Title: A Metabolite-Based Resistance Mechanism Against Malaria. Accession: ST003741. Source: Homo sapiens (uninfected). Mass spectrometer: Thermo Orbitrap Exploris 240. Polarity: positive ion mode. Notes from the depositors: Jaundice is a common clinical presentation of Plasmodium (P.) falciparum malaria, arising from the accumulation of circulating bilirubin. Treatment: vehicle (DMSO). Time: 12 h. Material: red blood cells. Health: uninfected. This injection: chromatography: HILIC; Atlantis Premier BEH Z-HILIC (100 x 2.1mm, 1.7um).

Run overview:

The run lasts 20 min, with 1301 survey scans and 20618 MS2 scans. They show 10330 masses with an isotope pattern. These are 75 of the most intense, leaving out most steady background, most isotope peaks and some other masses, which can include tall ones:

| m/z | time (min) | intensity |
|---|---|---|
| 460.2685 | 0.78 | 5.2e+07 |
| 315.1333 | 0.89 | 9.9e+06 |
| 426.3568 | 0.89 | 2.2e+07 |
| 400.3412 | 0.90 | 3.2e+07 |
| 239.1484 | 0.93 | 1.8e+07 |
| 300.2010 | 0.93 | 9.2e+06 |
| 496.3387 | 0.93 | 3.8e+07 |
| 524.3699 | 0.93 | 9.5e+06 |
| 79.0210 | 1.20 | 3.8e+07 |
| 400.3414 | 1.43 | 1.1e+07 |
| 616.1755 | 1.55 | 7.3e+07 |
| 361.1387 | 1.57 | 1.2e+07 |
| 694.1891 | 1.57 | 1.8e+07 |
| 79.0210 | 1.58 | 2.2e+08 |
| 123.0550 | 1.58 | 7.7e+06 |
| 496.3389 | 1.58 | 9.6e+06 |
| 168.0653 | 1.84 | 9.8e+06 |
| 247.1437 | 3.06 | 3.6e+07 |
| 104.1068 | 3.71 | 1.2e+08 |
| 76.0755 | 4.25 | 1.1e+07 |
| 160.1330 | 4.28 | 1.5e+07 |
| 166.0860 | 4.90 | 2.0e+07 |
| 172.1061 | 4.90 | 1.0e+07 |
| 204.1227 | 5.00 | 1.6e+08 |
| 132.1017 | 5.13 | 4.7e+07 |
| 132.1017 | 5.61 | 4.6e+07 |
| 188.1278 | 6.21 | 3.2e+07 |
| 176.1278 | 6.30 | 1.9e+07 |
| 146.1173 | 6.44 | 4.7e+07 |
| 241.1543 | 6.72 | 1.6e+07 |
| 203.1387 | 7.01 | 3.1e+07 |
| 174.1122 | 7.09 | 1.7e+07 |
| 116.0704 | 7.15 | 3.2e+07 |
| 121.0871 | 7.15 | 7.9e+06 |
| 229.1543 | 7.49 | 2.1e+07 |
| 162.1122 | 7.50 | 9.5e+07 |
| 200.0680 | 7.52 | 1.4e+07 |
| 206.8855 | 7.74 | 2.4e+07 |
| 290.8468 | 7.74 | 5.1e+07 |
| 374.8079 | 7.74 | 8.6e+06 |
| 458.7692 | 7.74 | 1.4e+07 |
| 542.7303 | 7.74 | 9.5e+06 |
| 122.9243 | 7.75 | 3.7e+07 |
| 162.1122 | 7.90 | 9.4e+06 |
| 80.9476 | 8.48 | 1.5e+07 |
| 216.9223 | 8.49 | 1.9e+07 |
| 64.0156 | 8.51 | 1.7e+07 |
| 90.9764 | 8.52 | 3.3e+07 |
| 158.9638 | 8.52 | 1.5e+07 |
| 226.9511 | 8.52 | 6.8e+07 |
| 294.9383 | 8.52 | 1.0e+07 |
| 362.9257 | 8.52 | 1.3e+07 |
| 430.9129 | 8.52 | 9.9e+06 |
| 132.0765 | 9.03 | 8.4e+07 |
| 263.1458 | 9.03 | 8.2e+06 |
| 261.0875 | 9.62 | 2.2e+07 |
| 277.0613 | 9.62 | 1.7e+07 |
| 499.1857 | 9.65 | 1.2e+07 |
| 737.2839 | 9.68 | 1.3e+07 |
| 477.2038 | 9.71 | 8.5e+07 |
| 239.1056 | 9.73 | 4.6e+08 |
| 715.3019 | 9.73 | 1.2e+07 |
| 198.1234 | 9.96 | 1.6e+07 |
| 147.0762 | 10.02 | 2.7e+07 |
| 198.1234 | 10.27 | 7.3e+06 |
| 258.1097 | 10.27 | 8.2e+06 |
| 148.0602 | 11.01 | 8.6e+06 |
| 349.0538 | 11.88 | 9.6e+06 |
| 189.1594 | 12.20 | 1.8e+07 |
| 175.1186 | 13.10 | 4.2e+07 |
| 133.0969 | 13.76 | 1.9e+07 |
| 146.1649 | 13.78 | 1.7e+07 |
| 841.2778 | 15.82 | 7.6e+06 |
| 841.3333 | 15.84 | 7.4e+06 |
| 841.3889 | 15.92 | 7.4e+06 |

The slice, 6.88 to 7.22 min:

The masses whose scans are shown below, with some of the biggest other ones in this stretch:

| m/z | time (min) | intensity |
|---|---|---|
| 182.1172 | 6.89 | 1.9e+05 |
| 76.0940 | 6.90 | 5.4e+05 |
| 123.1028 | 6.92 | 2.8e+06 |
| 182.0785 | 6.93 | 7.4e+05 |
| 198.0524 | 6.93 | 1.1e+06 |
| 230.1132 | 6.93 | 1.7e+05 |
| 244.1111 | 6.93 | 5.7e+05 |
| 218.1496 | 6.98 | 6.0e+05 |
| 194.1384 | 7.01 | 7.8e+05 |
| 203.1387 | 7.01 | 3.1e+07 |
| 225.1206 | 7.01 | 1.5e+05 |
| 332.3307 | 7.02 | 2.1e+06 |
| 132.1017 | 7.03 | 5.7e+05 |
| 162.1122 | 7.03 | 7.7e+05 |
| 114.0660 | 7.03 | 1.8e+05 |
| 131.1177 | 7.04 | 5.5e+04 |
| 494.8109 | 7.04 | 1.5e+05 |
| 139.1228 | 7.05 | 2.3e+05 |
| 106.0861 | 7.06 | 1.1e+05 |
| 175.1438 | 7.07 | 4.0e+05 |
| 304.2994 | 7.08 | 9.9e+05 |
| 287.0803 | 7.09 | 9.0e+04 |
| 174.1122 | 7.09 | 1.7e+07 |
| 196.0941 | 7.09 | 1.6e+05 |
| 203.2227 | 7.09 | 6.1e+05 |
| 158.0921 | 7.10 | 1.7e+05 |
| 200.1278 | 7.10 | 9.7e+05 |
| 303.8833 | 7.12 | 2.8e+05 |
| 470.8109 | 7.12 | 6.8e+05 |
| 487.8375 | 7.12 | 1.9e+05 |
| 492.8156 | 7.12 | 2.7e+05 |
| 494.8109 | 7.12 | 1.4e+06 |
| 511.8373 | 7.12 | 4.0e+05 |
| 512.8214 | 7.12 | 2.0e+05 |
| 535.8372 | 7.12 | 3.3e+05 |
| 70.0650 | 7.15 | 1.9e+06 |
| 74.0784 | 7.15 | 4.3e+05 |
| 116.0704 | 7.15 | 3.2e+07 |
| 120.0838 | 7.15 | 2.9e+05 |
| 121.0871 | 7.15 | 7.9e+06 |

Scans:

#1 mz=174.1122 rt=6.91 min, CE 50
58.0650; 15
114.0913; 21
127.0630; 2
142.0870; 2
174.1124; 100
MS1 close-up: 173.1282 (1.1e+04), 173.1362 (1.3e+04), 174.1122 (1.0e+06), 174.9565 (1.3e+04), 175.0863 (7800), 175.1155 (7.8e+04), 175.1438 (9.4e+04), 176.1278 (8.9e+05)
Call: Composition C8H16NO3+; not identified further. (p = 1.00).
Structure candidates for C8H16NO3 [M]+, most likely first:
  COC(=O)C1CC(O)C[N+]1(C)C (in silico): 12%
  COC(=O)C1C(O)CC[N+]1(C)C (in silico): 7%
  other: 81%
Peaks:
  58.0650 C3H8N+ (loss of C5H8O3)
  114.0913 C6H12NO+ (loss of C2H4O2)
  142.0870 C7H12NO2+ (loss of CH4O)
  174.1124 C8H16NO3+ (precursor)

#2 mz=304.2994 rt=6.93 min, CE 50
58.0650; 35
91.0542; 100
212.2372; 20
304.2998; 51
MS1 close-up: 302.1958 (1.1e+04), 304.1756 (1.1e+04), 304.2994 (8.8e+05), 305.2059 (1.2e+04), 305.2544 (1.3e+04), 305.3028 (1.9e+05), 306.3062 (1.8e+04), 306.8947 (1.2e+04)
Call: [M]+ of C21H38N: Benzododecinium, CCCCCCCCCCCC[N+](C)(C)Cc1ccccc1, or an isomer much like it. (p = 0.97).
Peaks:
  58.0650 C3H8N+
  91.0542 C7H7+
  212.2372 C14H30N+ (loss of C7H8)
  304.2998 C21H38N+ (precursor)

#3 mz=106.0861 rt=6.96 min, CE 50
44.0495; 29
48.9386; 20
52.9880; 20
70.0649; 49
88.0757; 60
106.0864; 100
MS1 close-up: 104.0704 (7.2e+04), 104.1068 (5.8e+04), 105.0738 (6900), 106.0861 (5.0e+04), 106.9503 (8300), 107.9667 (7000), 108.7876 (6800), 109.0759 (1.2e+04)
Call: Likely formula C4H11NO2 ([M+H]+, ion C4H12NO2+). (p = 0.92).
Structure candidates for C4H11NO2 [M+H]+, most likely first:
  1-(hydroxymethylamino)propan-2-ol, CC(O)CNCO: 15%
  Diethanolamine, OCCNCCO: 8%
  other: 77%
Peaks:
  44.0495 C2H6N+ (loss of C2H6O2)
  70.0649 C4H8N+ (loss of 2 H2O)
  88.0757 C4H10NO+ (loss of H2O)
  106.0864 C4H12NO2+ (precursor)

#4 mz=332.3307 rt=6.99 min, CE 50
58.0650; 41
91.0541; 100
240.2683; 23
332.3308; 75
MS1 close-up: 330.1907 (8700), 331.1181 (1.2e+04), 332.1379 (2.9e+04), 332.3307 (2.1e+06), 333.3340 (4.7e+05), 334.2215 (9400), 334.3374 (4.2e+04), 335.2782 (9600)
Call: Composition C23H42N+; not identified further. (p = 1.00).
Peaks:
  58.0650 C3H8N+
  91.0541 C7H7+
  240.2683 C16H34N+ (loss of C7H8)
  332.3308 C23H42N+ (precursor)

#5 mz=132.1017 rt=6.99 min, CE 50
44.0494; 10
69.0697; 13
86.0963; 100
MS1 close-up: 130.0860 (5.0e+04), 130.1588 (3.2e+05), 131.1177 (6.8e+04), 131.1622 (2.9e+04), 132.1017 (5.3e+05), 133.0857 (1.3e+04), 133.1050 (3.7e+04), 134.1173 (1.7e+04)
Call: Composition C6H14NO2+; not identified further. (p = 1.00).
Peaks:
  44.0494 C2H6N+ (loss of C4H8O2)
  69.0697 C5H9+ (loss of CH5NO2)
  86.0963 C5H12N+ (loss of CH2O2)

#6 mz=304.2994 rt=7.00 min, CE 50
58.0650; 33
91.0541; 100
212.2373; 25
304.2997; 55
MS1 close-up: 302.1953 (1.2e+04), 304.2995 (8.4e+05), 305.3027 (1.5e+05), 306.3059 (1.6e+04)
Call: Composition C21H38N+; not identified further. (p = 1.00).
Peaks:
  58.0650 C3H8N+
  91.0541 C7H7+
  212.2373 C14H30N+ (loss of C7H8)
  304.2997 C21H38N+ (precursor)

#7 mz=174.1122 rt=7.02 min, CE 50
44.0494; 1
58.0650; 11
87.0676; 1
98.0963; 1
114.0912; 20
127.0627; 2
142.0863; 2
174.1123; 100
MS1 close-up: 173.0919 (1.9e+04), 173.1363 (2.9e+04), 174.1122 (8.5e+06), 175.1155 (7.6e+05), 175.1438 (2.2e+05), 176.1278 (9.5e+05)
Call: Composition C8H16NO3+; not identified further. (p = 1.00).
Structure candidates for C8H16NO3 [M]+, most likely first:
  COC(=O)C1CC(O)C[N+]1(C)C (in silico): 12%
  COC(=O)C1C(O)CC[N+]1(C)C (in silico): 7%
  other: 81%
Peaks:
  44.0494 C2H6N+ (loss of C6H10O3)
  58.0650 C3H8N+ (loss of C5H8O3)
  98.0963 C6H12N+ (loss of C2H4O3)
  114.0912 C6H12NO+ (loss of C2H4O2)
  142.0863 C7H12NO2+ (loss of CH4O)
  174.1123 C8H16NO3+ (precursor)

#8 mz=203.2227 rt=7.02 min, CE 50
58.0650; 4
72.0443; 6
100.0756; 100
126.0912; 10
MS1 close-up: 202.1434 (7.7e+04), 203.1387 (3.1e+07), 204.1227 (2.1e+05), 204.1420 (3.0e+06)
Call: Best ion formula, uncertain: C10H27N4+. The spectrum may be mixed.

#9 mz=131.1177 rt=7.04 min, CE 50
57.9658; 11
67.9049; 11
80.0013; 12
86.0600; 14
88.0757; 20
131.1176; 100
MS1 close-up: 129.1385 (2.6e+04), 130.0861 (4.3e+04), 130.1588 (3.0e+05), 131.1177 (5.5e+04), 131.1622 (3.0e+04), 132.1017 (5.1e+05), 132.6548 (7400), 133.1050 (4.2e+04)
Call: Likely formula C6H14N2O ([M+H]+, ion C6H15N2O+).

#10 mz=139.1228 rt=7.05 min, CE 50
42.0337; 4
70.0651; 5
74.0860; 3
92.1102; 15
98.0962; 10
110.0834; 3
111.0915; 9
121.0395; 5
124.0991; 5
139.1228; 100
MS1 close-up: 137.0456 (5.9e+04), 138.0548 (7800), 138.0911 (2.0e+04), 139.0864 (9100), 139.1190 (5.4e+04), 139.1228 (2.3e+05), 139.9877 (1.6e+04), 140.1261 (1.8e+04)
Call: Composition C8H15N2+; not identified further. (p = 1.00).
Peaks:
  42.0337 C2H4N+ (loss of C6H11N)
  70.0651 C4H8N+ (loss of C4H7N)
  98.0962 C6H12N+ (loss of C2H3N)
  111.0915 C6H11N2+ (loss of C2H4)
  139.1228 C8H15N2+ (precursor)

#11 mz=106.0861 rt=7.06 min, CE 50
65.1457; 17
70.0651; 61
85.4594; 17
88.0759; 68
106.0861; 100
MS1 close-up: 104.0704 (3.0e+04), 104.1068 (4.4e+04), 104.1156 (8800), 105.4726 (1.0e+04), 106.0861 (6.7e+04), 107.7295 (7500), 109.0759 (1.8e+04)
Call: [M+H]+ of C4H11NO2, probably Diethanolamine, OCCNCCO. (p = 0.87). Likely class: Organonitrogen compounds.
Structure candidates for C4H11NO2 [M+H]+, most likely first:
  Diethanolamine, OCCNCCO: 87%
  other: 13%
Peaks:
  70.0651 C4H8N+ (loss of 2 H2O)
  88.0759 C4H10NO+ (loss of H2O)
  106.0861 C4H12NO2+ (precursor)

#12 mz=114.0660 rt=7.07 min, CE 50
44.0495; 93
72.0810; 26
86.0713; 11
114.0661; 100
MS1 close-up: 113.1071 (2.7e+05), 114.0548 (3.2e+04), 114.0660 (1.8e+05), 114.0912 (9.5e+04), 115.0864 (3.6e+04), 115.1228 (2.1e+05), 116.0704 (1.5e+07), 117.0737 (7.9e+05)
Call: [M+H]+ of C4H7N3O, probably Creatinine, CN1CC(=O)NC1=N. (p = 0.87).
Structure candidates for C4H7N3O [M+H]+, most likely first:
  Creatinine, CN1CC(=O)NC1=N: 87%
  other: 13%
Peaks:
  44.0495 C2H6N+ (loss of C2H2N2O)
  86.0713 C3H8N3+ (loss of CO)
  114.0661 C4H8N3O+ (precursor)

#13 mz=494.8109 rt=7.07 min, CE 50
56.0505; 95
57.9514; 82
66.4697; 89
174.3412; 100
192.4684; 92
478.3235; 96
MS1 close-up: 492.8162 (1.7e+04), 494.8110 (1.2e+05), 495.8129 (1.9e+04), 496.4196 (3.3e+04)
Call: Reads as inorganic or metal-containing ion. A better scan would help confirm this. (p = 0.78)

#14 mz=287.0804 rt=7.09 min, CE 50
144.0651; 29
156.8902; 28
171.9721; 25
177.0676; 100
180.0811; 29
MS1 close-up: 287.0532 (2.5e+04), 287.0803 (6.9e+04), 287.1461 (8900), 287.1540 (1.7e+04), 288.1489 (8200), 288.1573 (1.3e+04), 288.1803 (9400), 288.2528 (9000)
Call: [M+H]+ of C9H20O6P2, probably CCC1(COP(C)(=O)OC)COP(C)(=O)OC1.

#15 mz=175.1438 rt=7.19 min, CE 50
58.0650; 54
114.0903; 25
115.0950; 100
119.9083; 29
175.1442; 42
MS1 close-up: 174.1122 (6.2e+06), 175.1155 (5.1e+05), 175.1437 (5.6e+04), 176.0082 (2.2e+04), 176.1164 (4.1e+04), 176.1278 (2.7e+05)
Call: Best ion formula, uncertain: C8H19N2O2+. The spectrum may be mixed.

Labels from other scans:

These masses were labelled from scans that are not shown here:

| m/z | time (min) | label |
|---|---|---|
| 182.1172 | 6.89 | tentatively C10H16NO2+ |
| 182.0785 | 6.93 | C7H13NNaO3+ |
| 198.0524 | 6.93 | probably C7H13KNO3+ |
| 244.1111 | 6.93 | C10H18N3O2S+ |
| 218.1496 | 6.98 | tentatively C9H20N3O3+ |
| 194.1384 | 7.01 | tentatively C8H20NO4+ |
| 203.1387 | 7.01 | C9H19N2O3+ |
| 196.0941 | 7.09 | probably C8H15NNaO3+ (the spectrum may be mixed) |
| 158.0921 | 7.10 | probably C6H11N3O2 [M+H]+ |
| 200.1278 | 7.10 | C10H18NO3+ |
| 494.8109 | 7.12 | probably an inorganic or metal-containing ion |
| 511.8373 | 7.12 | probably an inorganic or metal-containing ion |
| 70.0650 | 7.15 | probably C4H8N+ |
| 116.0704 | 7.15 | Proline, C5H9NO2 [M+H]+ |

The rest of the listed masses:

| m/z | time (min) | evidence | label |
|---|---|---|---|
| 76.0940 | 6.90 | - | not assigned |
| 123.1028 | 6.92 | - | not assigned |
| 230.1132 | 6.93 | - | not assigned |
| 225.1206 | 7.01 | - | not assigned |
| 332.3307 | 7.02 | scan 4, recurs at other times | C23H42N+ (perhaps background, or a peak's tail) |
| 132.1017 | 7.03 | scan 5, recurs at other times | C6H14NO2+ (perhaps background, or a peak's tail) |
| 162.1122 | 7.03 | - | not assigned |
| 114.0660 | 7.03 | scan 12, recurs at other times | likely Creatinine, C4H7N3O [M+H]+ (perhaps background, or a peak's tail) |
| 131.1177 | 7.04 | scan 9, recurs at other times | probably C6H14N2O [M+H]+ (perhaps background, or a peak's tail) |
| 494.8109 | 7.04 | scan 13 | probably an inorganic or metal-containing ion |
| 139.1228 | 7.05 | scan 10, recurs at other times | C8H15N2+ (perhaps background, or a peak's tail) |
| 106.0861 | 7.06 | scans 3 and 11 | likely Diethanolamine, C4H11NO2 [M+H]+, usually a lab contaminant |
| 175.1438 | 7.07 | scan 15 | tentatively C8H19N2O2+ (the spectrum may be mixed) |
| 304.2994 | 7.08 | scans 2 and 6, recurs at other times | Benzododecinium or an isomer, C21H38N [M]+, usually a lab contaminant (perhaps background, or a peak's tail) |
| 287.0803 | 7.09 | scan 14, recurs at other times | likely CCC1(COP(C)(=O)OC)COP(C)(=O)OC1, C9H20O6P2 [M+H]+, usually a lab contaminant (perhaps background, or a peak's tail) |
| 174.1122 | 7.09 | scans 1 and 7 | C8H16NO3+ |
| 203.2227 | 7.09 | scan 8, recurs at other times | tentatively C10H27N4+ (the spectrum may be mixed) (perhaps background, or a peak's tail) |
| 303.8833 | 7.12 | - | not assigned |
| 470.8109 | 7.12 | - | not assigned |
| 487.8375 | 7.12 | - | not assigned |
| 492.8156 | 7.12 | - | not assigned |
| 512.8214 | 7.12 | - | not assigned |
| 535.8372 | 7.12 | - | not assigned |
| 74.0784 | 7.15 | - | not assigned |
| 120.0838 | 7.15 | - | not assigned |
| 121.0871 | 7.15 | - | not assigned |